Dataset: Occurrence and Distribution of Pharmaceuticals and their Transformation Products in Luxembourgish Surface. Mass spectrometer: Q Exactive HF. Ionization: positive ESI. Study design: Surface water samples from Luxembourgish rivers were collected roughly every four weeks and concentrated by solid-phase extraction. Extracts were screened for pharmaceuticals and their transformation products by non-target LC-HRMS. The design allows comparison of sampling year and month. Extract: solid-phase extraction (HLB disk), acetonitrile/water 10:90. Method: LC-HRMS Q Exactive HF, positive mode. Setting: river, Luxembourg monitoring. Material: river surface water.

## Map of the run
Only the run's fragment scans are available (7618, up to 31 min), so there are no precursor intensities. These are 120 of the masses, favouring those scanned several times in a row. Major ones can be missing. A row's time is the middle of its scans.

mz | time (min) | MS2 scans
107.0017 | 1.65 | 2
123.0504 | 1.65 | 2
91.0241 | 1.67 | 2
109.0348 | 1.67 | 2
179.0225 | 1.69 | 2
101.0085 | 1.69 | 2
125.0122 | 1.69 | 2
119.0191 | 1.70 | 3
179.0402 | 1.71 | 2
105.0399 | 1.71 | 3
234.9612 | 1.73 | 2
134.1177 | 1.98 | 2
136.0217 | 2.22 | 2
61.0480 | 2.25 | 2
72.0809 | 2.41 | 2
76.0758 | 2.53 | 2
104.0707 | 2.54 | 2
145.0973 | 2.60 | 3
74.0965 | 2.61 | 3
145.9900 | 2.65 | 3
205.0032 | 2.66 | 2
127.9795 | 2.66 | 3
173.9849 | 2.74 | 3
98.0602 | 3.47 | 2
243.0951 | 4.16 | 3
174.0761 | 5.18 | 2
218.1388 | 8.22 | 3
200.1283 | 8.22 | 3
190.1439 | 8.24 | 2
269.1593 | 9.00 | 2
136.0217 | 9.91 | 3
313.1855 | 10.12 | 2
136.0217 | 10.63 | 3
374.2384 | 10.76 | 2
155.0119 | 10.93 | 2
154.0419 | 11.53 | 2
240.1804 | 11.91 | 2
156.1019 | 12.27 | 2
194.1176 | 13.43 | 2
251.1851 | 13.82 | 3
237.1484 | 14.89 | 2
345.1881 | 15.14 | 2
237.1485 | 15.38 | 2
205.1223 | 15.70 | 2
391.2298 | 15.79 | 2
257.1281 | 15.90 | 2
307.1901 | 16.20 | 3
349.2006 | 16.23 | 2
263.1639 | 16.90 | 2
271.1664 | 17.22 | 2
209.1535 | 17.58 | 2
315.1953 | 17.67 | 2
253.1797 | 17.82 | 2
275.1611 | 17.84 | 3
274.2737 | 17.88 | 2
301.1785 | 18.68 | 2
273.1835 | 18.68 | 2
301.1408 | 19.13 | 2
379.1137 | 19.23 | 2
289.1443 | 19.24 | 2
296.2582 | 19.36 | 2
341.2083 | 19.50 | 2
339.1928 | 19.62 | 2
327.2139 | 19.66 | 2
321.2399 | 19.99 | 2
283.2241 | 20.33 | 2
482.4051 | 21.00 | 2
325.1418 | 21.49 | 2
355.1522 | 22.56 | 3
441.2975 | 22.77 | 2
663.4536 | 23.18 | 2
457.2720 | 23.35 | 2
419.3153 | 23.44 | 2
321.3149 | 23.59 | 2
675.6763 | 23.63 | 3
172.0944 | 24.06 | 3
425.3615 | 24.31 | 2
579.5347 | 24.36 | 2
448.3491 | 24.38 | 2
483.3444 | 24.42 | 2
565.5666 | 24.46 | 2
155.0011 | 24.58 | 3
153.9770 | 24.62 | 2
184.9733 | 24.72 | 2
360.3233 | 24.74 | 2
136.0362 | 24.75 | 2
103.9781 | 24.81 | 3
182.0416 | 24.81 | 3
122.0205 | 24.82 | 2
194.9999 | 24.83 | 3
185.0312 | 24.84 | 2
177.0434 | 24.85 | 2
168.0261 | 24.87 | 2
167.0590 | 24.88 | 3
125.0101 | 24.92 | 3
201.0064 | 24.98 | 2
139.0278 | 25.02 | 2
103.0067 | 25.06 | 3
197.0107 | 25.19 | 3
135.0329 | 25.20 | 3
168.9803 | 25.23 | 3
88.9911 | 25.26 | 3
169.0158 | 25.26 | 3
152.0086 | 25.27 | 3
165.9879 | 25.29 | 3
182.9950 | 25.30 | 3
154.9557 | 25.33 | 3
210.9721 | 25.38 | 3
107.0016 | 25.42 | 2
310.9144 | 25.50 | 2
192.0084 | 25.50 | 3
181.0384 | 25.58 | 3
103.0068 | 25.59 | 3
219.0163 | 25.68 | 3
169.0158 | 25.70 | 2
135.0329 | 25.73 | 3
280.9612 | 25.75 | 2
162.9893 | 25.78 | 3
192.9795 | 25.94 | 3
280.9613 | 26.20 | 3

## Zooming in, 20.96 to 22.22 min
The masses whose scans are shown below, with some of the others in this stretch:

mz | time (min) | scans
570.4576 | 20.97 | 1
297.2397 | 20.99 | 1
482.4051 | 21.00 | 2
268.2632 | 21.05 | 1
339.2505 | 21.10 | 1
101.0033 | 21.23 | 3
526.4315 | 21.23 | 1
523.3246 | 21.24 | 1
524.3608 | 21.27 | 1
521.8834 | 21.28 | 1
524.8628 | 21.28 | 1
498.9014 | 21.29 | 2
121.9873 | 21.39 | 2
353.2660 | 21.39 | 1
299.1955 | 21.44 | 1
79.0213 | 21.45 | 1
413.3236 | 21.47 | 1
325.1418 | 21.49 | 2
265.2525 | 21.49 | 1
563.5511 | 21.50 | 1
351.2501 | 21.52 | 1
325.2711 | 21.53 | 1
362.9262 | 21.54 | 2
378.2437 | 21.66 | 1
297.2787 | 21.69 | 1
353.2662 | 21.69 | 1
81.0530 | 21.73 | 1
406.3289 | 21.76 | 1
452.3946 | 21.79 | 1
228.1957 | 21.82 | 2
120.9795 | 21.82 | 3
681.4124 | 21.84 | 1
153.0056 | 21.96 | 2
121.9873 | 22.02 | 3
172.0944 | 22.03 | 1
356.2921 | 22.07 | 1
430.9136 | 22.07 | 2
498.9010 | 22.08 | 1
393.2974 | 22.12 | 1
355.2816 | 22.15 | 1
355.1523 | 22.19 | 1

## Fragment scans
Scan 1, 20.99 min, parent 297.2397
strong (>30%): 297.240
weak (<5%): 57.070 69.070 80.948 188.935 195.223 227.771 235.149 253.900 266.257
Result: Best ion formula, uncertain: C16H34NaO3+. This ion alone may not settle the call.

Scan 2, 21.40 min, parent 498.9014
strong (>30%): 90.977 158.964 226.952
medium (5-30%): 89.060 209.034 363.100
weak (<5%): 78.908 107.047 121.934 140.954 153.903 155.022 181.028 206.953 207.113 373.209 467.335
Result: Likely salt cluster ion.

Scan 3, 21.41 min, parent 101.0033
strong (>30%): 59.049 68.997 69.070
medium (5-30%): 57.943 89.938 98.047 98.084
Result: Ion formula C2H6NaOS+; adduct and structure open. This ion alone may not settle the call.

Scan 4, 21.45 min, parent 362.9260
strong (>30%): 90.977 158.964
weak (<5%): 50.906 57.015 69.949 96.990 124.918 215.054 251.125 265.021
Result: Likely salt cluster ion.

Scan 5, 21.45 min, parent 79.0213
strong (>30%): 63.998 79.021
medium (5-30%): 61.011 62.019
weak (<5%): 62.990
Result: Dimethyl sulfoxide, C[S+](C)[O-]; C2H6OS, [M+H]+. No standard was run.
Ranked candidates for C2H6OS [M+H]+: Dimethyl sulfoxide, C[S+](C)[O-] (90%); none of these (10%)
Fragment ions: 61.011 = C2H5S+; 79.021 = C2H7OS+ precursor

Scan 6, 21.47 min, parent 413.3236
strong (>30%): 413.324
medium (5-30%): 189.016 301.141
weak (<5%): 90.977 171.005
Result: Best ion formula, uncertain: C22H46NaO5+. This ion alone may not settle the call.

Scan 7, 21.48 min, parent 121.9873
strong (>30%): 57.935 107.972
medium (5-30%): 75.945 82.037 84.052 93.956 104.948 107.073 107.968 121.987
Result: Likely inorganic or metal-containing ion.

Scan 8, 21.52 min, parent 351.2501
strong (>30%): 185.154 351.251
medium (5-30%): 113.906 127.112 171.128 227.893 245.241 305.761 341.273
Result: Tentatively 2-octanoyloxypropyl octanoate, CCCCCCCC(=O)OCC(C)OC(=O)CCCCCCC (C19H36O4, [M+Na]+).
Ranked candidates for C19H36O4 [M+Na]+: 2-octanoyloxypropyl octanoate, CCCCCCCC(=O)OCC(C)OC(=O)CCCCCCC (53%); none of these (47%)
Fragment ions: 127.112 = C8H15O+; 185.154 = C11H21O2+; 351.251 = C19H36NaO4+ precursor

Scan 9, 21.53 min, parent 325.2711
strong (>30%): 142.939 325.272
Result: Ion formula C18H38NaO3+; adduct and structure open. This ion alone may not settle the call. Much of the strong signal is not assigned to this ion.

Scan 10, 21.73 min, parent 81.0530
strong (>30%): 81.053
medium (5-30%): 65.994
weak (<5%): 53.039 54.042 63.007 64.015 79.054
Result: No confident formula. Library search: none.

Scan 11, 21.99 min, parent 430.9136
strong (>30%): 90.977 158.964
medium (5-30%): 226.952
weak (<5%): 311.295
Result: Likely salt cluster ion.

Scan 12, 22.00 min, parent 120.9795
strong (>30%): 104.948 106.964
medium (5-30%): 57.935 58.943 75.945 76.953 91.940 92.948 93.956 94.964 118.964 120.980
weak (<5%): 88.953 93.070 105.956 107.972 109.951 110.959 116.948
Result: Likely inorganic or metal-containing ion.

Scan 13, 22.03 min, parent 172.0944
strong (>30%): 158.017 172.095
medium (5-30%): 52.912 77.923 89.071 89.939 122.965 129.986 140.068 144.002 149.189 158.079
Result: Reads as magnesium adduct ion (MgC7H16O3+).

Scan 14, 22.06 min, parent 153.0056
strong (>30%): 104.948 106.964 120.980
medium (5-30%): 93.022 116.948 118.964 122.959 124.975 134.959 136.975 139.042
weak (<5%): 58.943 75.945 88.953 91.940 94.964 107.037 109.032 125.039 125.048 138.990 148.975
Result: Likely inorganic or metal-containing ion.

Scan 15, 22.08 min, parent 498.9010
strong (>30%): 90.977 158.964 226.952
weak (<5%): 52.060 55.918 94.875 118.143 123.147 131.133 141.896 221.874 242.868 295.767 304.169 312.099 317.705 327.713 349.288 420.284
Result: Likely salt cluster ion.

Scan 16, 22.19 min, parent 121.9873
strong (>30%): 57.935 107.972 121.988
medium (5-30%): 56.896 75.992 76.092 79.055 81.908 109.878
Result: Likely inorganic or metal-containing ion. A better scan would help confirm this.

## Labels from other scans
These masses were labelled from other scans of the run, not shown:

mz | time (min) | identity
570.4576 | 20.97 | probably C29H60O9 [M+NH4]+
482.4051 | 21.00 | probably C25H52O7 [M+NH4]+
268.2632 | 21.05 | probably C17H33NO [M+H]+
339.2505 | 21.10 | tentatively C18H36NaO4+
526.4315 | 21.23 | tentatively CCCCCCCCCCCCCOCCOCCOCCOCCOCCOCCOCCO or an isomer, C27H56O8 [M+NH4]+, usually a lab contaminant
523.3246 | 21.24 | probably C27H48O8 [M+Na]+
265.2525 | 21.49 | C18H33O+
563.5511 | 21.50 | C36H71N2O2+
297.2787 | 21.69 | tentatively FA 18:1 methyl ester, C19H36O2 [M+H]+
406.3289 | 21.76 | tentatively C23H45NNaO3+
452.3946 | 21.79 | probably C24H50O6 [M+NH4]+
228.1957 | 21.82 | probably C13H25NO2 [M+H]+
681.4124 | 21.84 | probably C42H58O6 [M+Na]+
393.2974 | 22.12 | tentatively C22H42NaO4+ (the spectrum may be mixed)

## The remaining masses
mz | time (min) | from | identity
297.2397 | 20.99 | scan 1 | tentatively C16H34NaO3+
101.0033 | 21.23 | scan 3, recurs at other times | probably C2H6NaOS+ (perhaps background, or a peak's tail)
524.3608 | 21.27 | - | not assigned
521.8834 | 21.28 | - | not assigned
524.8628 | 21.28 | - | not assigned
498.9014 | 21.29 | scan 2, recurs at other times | probably a salt cluster ion (perhaps background, or a peak's tail)
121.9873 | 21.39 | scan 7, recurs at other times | probably an inorganic or metal-containing ion (perhaps background, or a peak's tail)
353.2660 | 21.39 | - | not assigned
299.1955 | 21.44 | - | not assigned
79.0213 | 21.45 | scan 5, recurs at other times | Dimethyl sulfoxide, C2H6OS [M+H]+, usually a lab contaminant (perhaps background, or a peak's tail)
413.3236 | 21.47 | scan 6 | tentatively C22H46NaO5+
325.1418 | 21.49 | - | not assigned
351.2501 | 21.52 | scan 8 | tentatively 2-octanoyloxypropyl octanoate, C19H36O4 [M+Na]+, usually a lab contaminant
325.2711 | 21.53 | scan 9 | probably C18H38NaO3+ (the spectrum may be mixed)
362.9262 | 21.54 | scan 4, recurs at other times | probably a salt cluster ion (perhaps background, or a peak's tail)
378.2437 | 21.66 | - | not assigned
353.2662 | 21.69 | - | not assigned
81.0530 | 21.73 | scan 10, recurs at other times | not assigned (perhaps background, or a peak's tail)
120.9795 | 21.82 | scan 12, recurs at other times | probably an inorganic or metal-containing ion (perhaps background, or a peak's tail)
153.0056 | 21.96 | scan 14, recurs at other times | probably an inorganic or metal-containing ion (perhaps background, or a peak's tail)
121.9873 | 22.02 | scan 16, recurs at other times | probably an inorganic or metal-containing ion (perhaps background, or a peak's tail)
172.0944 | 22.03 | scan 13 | probably a magnesium adduct ion
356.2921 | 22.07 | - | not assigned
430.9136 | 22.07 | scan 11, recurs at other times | probably a salt cluster ion (perhaps background, or a peak's tail)
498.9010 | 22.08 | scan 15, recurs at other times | probably a salt cluster ion (perhaps background, or a peak's tail)
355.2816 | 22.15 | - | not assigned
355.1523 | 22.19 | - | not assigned